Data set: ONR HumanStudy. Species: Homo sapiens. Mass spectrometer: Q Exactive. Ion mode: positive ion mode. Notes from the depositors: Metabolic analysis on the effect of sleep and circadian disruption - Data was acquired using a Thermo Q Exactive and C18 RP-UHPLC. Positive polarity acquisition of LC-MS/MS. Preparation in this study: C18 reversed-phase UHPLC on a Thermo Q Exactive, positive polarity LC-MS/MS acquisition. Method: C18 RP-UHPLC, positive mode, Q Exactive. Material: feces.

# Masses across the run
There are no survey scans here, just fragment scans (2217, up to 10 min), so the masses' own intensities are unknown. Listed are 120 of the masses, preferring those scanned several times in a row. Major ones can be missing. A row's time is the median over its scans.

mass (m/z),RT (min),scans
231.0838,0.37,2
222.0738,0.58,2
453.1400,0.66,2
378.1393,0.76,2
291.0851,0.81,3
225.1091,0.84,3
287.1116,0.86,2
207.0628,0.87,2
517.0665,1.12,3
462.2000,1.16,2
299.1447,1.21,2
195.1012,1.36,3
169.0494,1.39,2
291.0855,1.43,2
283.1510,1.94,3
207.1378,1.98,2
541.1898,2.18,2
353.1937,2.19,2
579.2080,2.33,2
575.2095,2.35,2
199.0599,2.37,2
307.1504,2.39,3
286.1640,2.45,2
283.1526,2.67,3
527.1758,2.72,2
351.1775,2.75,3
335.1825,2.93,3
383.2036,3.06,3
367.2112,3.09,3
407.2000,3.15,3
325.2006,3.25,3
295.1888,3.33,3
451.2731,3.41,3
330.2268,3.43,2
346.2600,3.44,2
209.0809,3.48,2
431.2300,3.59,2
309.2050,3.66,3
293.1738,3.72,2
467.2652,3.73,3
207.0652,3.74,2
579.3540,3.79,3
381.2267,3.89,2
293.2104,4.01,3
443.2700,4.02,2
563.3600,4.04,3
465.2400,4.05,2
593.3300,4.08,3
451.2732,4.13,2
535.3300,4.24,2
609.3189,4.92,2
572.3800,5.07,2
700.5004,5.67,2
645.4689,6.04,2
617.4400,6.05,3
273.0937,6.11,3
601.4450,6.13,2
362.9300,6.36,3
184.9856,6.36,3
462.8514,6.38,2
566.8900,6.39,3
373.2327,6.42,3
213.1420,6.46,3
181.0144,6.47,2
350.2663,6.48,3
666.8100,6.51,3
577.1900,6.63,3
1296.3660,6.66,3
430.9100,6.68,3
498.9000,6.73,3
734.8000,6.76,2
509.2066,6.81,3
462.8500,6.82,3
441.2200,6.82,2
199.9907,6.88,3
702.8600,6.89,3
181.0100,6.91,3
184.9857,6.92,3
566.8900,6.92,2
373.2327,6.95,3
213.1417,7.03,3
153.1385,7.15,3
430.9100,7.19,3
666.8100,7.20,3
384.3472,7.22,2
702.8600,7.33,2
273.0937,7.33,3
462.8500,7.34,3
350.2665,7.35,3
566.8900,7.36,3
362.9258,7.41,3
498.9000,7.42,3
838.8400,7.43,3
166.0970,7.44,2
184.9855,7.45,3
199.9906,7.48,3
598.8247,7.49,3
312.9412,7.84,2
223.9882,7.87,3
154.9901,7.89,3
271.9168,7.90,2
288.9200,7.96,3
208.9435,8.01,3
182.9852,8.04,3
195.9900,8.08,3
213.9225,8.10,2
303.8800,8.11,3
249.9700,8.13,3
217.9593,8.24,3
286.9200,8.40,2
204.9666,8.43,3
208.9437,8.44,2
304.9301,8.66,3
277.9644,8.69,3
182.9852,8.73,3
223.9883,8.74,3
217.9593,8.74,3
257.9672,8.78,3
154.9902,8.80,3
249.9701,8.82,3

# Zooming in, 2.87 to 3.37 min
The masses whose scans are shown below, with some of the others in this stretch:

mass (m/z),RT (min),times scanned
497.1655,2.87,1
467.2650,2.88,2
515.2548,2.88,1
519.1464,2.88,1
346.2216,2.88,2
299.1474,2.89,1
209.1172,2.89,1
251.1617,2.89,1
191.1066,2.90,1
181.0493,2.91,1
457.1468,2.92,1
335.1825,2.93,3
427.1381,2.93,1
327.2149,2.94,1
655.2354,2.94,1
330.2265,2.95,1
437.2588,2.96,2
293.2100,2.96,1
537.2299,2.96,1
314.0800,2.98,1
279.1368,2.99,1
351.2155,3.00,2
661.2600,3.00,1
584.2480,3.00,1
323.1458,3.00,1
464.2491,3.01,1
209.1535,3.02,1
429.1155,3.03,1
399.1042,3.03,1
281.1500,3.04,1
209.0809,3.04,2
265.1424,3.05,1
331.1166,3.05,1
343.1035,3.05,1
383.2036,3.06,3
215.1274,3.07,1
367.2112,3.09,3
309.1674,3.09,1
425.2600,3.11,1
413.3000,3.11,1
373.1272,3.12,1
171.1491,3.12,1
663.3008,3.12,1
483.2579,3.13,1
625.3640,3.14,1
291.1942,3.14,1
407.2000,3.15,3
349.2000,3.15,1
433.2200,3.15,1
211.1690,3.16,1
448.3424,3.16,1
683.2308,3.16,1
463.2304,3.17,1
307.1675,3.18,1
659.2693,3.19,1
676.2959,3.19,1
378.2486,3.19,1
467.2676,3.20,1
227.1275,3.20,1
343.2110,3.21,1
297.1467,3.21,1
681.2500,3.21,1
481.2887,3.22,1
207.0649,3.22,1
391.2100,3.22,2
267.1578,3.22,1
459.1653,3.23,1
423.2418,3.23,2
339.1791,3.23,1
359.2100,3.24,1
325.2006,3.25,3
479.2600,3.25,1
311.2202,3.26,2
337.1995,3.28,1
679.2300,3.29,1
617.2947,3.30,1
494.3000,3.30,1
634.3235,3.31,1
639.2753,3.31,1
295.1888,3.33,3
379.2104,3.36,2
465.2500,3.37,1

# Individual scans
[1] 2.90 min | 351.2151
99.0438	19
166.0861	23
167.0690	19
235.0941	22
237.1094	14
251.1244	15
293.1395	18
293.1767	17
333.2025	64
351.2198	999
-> Ion formula probably C20H31O5+. A better scan would help confirm this.

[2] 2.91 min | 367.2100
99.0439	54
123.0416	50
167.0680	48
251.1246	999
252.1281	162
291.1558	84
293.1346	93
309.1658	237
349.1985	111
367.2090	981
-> Reads as magnesium adduct ion (MgC16H36O5Cl+).

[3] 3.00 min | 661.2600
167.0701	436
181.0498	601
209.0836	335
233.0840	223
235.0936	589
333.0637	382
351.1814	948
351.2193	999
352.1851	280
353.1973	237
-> Formula: undetermined. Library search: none.

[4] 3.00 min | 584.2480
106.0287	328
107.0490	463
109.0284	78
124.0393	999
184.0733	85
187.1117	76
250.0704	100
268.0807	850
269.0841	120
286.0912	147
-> Composition C31H38NO10+; not identified further.
Peaks:
- m/z 106.0287 C6H4NO+
- m/z 107.0490 C7H7O+
- m/z 109.0284 C6H5O2+
- m/z 124.0393 C6H6NO2+
- m/z 187.1117 C13H15O+
- m/z 250.0704 C12H12NO5+
- m/z 268.0807 C12H14NO6+
- m/z 286.0912 C12H16NO7+

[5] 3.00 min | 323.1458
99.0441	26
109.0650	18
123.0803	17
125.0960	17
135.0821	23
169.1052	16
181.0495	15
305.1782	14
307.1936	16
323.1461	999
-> Composition C15H24NaO6+; not identified further. This ion alone may not settle the call.
Peaks:
- m/z 99.0441 C5H7O2+
- m/z 109.0650 C7H9O+
- m/z 181.0495 C9H9O4+
- m/z 323.1461 precursor

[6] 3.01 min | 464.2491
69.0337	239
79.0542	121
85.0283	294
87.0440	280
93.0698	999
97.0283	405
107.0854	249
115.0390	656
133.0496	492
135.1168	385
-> Likely formula C21H34O10 ([M+NH4]+, ion C21H38NO10+). Likely class: Prenol lipids.
Peaks:
- m/z 69.0337 C4H5O+
- m/z 79.0542 C6H7+
- m/z 85.0283 C4H5O2+
- m/z 87.0440 C4H7O2+
- m/z 93.0698 C7H9+
- m/z 97.0283 C5H5O2+
- m/z 107.0854 C8H11+
- m/z 115.0390 C5H7O3+
- m/z 133.0496 C5H9O4+
- m/z 135.1168 C10H15+

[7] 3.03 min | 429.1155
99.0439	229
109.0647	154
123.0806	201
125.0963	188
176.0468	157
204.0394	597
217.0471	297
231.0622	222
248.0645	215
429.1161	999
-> Likely formula C20H22O9 ([M+Na]+, ion C20H22NaO9+).
Peaks:
- m/z 99.0439 C5H7O2+
- m/z 109.0647 C7H9O+
- m/z 217.0471 C10H10NaO4+
- m/z 231.0622 C11H12NaO4+
- m/z 429.1161 precursor
Chance of each structure for C20H22O9 [M+Na]+:
- COc1cc(C(=O)C(CO)Oc2c(OC)cc(C=O)cc2OC)cc(OC)c1O (in silico), p=0.13
- none of these, p=0.87

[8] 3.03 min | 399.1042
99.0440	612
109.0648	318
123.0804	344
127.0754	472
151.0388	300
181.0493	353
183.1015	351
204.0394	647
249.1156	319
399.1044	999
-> Likely formula C19H20O8 ([M+Na]+, ion C19H20NaO8+).
Peaks:
- m/z 99.0440 C5H7O2+
- m/z 109.0648 C7H9O+
- m/z 127.0754 C7H11O2+
- m/z 151.0388 C8H7O3+
- m/z 181.0493 C9H9O4+
- m/z 183.1015 C10H15O3+
- m/z 399.1044 precursor

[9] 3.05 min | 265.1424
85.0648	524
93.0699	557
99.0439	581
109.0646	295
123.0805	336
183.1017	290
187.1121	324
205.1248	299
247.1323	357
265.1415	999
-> Composition C15H21O4+; not identified further.
Peaks:
- m/z 85.0648 C5H9O+
- m/z 93.0699 C7H9+
- m/z 99.0439 C5H7O2+
- m/z 109.0646 C7H9O+
- m/z 183.1017 C10H15O3+ (C5H6O lost)
- m/z 187.1121 C13H15O+ (C2H6O3 lost)
- m/z 247.1323 C15H19O3+ (H2O lost)
- m/z 265.1415 precursor

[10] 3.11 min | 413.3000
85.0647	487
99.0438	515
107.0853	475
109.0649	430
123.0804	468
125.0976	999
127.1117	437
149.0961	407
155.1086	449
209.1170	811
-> By mass alone: 107.0853 C8H11+. Formula: undetermined. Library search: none.

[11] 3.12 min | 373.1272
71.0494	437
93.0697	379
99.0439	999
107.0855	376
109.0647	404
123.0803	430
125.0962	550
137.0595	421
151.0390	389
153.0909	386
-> Candidate ion formulas, none certain: C20H21O7+, score 0.60. Assuming C20H21O7+: peaks explained: 153.0909 C9H13O2+, 151.0390 C8H7O3+, 137.0595 C8H9O2+, 109.0647 C7H9O+, 107.0855 C8H11+, 99.0439 C5H7O2+, 93.0697 C7H9+, 71.0494 C4H7O+. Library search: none.

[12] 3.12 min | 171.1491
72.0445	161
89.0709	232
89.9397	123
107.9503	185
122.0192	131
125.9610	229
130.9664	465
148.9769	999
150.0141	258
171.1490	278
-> Ion formula probably C9H19N2O+. Some main peaks are unassigned, so the spectrum may be mixed.

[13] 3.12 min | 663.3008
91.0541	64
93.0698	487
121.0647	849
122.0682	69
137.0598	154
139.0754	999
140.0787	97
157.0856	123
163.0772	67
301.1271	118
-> Likely formula C34H46O13 ([M+H]+, ion C34H47O13+).
Peaks:
- m/z 91.0541 C7H7+
- m/z 93.0698 C7H9+
- m/z 121.0647 C8H9O+
- m/z 137.0598 C8H9O2+
- m/z 139.0754 C8H11O2+
- m/z 157.0856 C8H13O3+
- m/z 301.1271 C14H21O7+

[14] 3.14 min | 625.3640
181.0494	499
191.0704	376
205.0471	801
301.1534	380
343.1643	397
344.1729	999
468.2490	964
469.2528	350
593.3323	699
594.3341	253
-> Likely formula C34H48N4O7 ([M+H]+, ion C34H49N4O7+).
Peaks:
- m/z 191.0704 C11H11O3+
- m/z 205.0471 C6H9N2O6+
- m/z 301.1534 C17H21N2O3+
- m/z 343.1643 C19H23N2O4+
- m/z 593.3323 C33H45N4O6+ (CH4O lost)

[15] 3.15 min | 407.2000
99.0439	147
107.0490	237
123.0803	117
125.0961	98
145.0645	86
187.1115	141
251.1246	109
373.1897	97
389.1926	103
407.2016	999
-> Likely formula C20H32O7 ([M+Na]+, ion C20H32NaO7+). A better scan would help confirm this.
Peaks:
- m/z 99.0439 C5H7O2+
- m/z 107.0490 C7H7O+
- m/z 145.0645 C10H9O+
- m/z 187.1115 C13H15O+
- m/z 251.1246 C12H20NaO4+
- m/z 389.1926 C20H30NaO6+ (H2O lost)
- m/z 407.2016 precursor

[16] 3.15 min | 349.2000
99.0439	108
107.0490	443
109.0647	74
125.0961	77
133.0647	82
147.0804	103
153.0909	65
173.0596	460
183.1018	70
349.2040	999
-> Composition C20H29O5+; not identified further. A better scan would help confirm this.
Peaks:
- m/z 99.0439 C5H7O2+
- m/z 107.0490 C7H7O+
- m/z 109.0647 C7H9O+
- m/z 133.0647 C9H9O+
- m/z 147.0804 C10H11O+
- m/z 153.0909 C9H13O2+
- m/z 173.0596 C11H9O2+
- m/z 183.1018 C10H15O3+
- m/z 349.2040 precursor

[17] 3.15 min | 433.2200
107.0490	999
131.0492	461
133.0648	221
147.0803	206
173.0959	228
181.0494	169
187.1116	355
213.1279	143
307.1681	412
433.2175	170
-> Likely formula C24H32O7 ([M+H]+, ion C24H33O7+).
Peaks:
- m/z 107.0490 C7H7O+
- m/z 131.0492 C9H7O+
- m/z 133.0648 C9H9O+
- m/z 147.0803 C10H11O+
- m/z 173.0959 C12H13O+
- m/z 181.0494 C9H9O4+
- m/z 187.1116 C13H15O+
- m/z 213.1279 C15H17O+
- m/z 307.1681 C21H23O2+
- m/z 433.2175 precursor

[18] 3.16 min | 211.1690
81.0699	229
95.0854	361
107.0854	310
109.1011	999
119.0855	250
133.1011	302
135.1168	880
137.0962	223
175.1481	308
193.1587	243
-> Composition C13H23O2+; not identified further.
Peaks:
- m/z 81.0699 C6H9+
- m/z 95.0854 C7H11+
- m/z 107.0854 C8H11+
- m/z 109.1011 C8H13+
- m/z 133.1011 C10H13+
- m/z 135.1168 C10H15+ (C3H8O2 lost)
- m/z 137.0962 C9H13O+ (C4H10O lost)
- m/z 175.1481 C13H19+ (2 H2O lost)
- m/z 193.1587 C13H21O+ (H2O lost)

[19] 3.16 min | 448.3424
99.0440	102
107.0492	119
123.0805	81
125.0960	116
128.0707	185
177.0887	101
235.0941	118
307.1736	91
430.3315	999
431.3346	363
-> Ion formula probably C27H46NO4+.
Peaks:
- m/z 99.0440 C5H7O2+
- m/z 107.0492 C7H7O+
- m/z 128.0707 C6H10NO2+
- m/z 430.3315 C27H44NO3+ (H2O lost)

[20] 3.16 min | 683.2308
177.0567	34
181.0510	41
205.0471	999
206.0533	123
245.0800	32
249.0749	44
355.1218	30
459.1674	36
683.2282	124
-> Likely formula C33H40O14 ([M+Na]+, ion C33H40NaO14+). Likely class: Furanoid lignans. This ion alone may not settle the call.
Peaks:
- m/z 181.0510 C9H9O4+
- m/z 205.0471 C9H10NaO4+
- m/z 683.2282 precursor

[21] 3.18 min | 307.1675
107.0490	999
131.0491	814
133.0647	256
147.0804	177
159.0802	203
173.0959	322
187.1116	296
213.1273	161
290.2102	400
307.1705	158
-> Composition C21H23O2+; not identified further.
Peaks:
- m/z 107.0490 C7H7O+
- m/z 131.0491 C9H7O+
- m/z 133.0647 C9H9O+
- m/z 147.0804 C10H11O+
- m/z 159.0802 C11H11O+
- m/z 173.0959 C12H13O+
- m/z 187.1116 C13H15O+
- m/z 213.1273 C15H17O+ (C6H6O lost)
- m/z 307.1705 precursor

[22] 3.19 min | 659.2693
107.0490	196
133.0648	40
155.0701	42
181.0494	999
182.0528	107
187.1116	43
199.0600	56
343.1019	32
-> Composition C34H43O13+; not identified further.
Peaks:
- m/z 107.0490 C7H7O+
- m/z 133.0648 C9H9O+
- m/z 155.0701 C8H11O3+
- m/z 181.0494 C9H9O4+
- m/z 187.1116 C13H15O+
- m/z 199.0600 C9H11O5+

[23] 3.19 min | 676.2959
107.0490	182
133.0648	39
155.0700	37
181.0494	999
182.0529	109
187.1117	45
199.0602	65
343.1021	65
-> Likely formula C34H42O13 ([M+NH4]+, ion C34H46NO13+).
Peaks:
- m/z 107.0490 C7H7O+
- m/z 181.0494 C9H9O4+
- m/z 187.1117 C13H15O+
- m/z 199.0602 C9H11O5+
- m/z 343.1021 C15H19O9+
Chance of each structure for C34H42O13 [M+NH4]+:
- COc1cc(C(=O)OCC2OC(OC(CCc3ccc(O)cc3)CC(O)CCc3ccc(O)cc3)C(O)C(O)C2O)cc(OC)c1O (in silico), p=0.17
- none of these, p=0.83

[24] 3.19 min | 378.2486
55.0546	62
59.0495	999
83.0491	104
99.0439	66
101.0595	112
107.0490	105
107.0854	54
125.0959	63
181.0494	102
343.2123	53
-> Likely formula C18H32O7 ([M+NH4]+, ion C18H36NO7+).
Peaks:
- m/z 55.0546 C4H7+
- m/z 59.0495 C3H7O+
- m/z 83.0491 C5H7O+
- m/z 99.0439 C5H7O2+
- m/z 101.0595 C5H9O2+
- m/z 107.0490 C7H7O+
- m/z 107.0854 C8H11+
- m/z 181.0494 C9H9O4+
- m/z 343.2123 C18H31O6+ (H2O + NH3 lost)

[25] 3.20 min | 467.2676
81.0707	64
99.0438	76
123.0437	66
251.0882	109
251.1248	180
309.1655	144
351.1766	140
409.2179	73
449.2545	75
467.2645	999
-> By mass alone: 81.0707 C6H9+. Candidate ion formulas, none certain: C23H39N4O4S+, score 0.14. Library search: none.

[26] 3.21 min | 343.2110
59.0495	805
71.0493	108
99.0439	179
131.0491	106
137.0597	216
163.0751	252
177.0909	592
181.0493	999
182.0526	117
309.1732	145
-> Elutes with scan 24, and the two masses fit one molecule, C18H32O7, as [M+NH4]+ there and [M+H-H2O]+ here. That would make the ion C18H31O6+.
Peaks:
- m/z 59.0495 C3H7O+
- m/z 71.0493 C4H7O+
- m/z 99.0439 C5H7O2+
- m/z 131.0491 C9H7O+
- m/z 137.0597 C8H9O2+
- m/z 163.0751 C10H11O2+
- m/z 177.0909 C11H13O2+
- m/z 181.0493 C9H9O4+

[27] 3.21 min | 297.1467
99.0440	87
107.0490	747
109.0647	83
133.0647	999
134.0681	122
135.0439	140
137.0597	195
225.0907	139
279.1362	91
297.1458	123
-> Composition C19H21O3+; not identified further. A better scan would help confirm this.
Peaks:
- m/z 99.0440 C5H7O2+
- m/z 107.0490 C7H7O+
- m/z 109.0647 C7H9O+
- m/z 133.0647 C9H9O+
- m/z 135.0439 C8H7O2+
- m/z 137.0597 C8H9O2+
- m/z 225.0907 C15H13O2+ (C4H8O lost)
- m/z 279.1362 C19H19O2+ (H2O lost)
- m/z 297.1458 precursor

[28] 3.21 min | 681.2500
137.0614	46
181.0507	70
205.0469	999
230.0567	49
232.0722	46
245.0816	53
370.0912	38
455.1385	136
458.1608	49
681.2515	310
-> Appears at about the same time as scan 23, and the two masses fit one molecule, C34H42O13, as [M+NH4]+ there and [M+Na]+ here. The ion is then C34H42NaO13+.
Peaks:
- m/z 181.0507 C9H9O4+
- m/z 205.0469 C9H10NaO4+
- m/z 245.0816 C14H13O4+
- m/z 681.2515 precursor

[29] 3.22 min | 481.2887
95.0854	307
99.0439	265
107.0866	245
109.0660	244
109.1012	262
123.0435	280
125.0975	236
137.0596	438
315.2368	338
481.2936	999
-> By mass alone: 109.1012 C8H13+, 109.0660 C7H9O+, 107.0866 C8H11+, 95.0854 C7H11+. Formula: undetermined. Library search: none.

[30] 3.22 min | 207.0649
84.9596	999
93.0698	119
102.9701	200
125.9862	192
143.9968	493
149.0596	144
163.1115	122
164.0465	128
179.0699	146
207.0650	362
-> Ion formula probably C11H11O4+. Some main peaks are unassigned, so the spectrum may be mixed.

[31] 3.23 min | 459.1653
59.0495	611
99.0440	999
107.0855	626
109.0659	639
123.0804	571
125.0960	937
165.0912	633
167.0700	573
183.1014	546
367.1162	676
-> Ion formula probably C24H27O9+. This ion alone may not settle the call.
Peaks:
- m/z 59.0495 C3H7O+
- m/z 99.0440 C5H7O2+
- m/z 107.0855 C8H11+
- m/z 109.0659 C7H9O+
- m/z 165.0912 C10H13O2+
- m/z 167.0700 C9H11O3+
- m/z 183.1014 C10H15O3+
- m/z 367.1162 C21H19O6+ (C3H8O3 lost)

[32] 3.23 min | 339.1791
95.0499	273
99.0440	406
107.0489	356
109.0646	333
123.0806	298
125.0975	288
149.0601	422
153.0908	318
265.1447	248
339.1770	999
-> Likely formula C18H26O6 ([M+H]+, ion C18H27O6+). A better scan would help confirm this.
Peaks:
- m/z 95.0499 C6H7O+
- m/z 99.0440 C5H7O2+
- m/z 107.0489 C7H7O+
- m/z 109.0646 C7H9O+
- m/z 149.0601 C9H9O2+
- m/z 153.0908 C9H13O2+
- m/z 265.1447 C15H21O4+ (C3H6O2 lost)
- m/z 339.1770 precursor

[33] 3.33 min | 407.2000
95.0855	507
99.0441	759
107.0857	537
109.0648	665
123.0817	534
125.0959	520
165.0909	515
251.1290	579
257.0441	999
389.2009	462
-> Likely formula C20H32O7 ([M+Na]+, ion C20H32NaO7+). A better scan would help confirm this.
Peaks:
- m/z 95.0855 C7H11+
- m/z 99.0441 C5H7O2+
- m/z 107.0857 C8H11+
- m/z 109.0648 C7H9O+
- m/z 165.0909 C10H13O2+
- m/z 251.1290 C14H19O4+

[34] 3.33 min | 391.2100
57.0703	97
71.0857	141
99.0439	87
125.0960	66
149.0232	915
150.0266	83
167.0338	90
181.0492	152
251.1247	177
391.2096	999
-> Ion formula probably C20H32NaO6+. A better scan would help confirm this.
Peaks:
- m/z 57.0703 C4H9+
- m/z 71.0857 C5H11+
- m/z 99.0439 C5H7O2+
- m/z 149.0232 C8H5O3+
- m/z 167.0338 C8H7O4+
- m/z 181.0492 C9H9O4+
- m/z 251.1247 C12H20NaO4+
- m/z 391.2096 precursor

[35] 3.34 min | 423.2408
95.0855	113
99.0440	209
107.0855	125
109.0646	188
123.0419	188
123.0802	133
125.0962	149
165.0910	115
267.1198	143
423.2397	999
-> Ion formula probably C19H36NO9+.

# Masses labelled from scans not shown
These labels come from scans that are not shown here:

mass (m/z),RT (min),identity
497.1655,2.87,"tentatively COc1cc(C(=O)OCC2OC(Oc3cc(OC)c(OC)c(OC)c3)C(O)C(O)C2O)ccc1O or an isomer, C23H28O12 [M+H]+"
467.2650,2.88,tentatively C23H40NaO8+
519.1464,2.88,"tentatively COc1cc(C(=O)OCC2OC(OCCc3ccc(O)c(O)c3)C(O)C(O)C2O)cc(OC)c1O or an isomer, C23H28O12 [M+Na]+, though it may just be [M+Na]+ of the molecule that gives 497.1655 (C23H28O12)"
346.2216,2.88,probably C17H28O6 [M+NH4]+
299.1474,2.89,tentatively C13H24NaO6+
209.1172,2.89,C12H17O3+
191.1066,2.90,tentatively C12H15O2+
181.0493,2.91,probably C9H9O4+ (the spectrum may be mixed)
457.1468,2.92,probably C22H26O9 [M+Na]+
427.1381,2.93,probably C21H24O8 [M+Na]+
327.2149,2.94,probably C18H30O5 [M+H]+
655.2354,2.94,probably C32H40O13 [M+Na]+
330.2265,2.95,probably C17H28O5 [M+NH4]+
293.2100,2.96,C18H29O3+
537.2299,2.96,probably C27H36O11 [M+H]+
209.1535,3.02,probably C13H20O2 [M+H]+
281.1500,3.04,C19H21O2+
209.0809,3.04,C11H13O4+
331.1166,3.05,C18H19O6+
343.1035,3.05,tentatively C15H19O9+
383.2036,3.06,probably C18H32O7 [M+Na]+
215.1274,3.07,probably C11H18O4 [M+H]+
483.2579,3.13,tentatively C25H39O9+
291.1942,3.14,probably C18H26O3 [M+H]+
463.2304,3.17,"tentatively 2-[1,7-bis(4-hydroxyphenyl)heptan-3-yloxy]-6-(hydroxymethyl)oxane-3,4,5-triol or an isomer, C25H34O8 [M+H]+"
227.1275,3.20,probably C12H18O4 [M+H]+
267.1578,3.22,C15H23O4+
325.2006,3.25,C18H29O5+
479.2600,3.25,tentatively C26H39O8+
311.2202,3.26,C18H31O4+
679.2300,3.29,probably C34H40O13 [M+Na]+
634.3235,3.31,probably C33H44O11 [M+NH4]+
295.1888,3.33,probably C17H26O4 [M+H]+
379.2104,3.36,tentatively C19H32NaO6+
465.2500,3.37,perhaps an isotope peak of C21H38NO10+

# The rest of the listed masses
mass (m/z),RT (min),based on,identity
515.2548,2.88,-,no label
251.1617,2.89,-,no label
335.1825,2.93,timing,probably [M+Na]+ of the molecule that gives 330.2265 (C17H28O5)
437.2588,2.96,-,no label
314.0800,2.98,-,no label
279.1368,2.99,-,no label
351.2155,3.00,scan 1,tentatively C20H31O5+
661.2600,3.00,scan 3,no label
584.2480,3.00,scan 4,C31H38NO10+
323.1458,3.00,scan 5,probably C15H24NaO6+
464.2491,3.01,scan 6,probably C21H34O10 [M+NH4]+
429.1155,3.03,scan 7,probably C20H22O9 [M+Na]+
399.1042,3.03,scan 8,probably C19H20O8 [M+Na]+
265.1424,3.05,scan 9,C15H21O4+
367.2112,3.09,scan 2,probably a magnesium adduct ion
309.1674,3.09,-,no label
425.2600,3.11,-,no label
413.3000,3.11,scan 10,no label
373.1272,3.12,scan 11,no label
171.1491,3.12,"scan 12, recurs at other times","tentatively C9H19N2O+ (the spectrum may be mixed) (perhaps background, or a peak's tail)"
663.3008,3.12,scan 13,probably C34H46O13 [M+H]+
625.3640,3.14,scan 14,probably C34H48N4O7 [M+H]+
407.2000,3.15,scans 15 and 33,probably C20H32O7 [M+Na]+
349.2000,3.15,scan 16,probably C20H29O5+
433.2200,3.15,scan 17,probably C24H32O7 [M+H]+
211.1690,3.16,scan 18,C13H23O2+
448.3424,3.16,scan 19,tentatively C27H46NO4+
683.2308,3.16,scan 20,probably C33H40O14 [M+Na]+
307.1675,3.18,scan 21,C21H23O2+
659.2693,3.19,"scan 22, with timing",probably [M+H]+ of the molecule that gives 676.2959 (C34H42O13)
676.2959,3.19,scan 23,probably C34H42O13 [M+NH4]+
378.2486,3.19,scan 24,probably C18H32O7 [M+NH4]+
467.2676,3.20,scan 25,no label
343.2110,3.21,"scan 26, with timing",probably [M+H-H2O]+ of the molecule that gives 378.2486 (C18H32O7)
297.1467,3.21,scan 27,probably C19H21O3+
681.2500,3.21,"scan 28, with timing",probably [M+Na]+ of the molecule that gives 676.2959 (C34H42O13)
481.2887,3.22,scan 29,no label
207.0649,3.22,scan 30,tentatively C11H11O4+ (the spectrum may be mixed)
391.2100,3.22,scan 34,tentatively C20H32NaO6+
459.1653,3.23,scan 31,tentatively C24H27O9+
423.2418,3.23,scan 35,perhaps an isotope peak of C19H36NO9+
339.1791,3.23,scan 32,probably C18H26O6 [M+H]+
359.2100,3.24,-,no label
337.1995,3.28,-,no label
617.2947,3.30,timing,probably [M+H]+ of the molecule that gives 634.3235 (C33H44O11)
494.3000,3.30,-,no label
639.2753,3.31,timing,probably [M+Na]+ of the molecule that gives 634.3235 (C33H44O11)

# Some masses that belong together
- At 2.95 min, 2 masses probably come from one molecule, C17H28O5: 330.2265 [M+NH4]+ and 335.1825 [M+Na]+.
- At 3.19 min, 3 masses probably come from one molecule, C34H42O13: 676.2959 [M+NH4]+, 659.2693 [M+H]+ and 681.2500 [M+Na]+.
- At 3.19 min, 2 masses probably come from one molecule, C18H32O7: 378.2486 [M+NH4]+ and 343.2110 [M+H-H2O]+.
- At 3.31 min, 3 masses probably come from one molecule, C33H44O11: 634.3235 [M+NH4]+, 617.2947 [M+H]+ and 639.2753 [M+Na]+.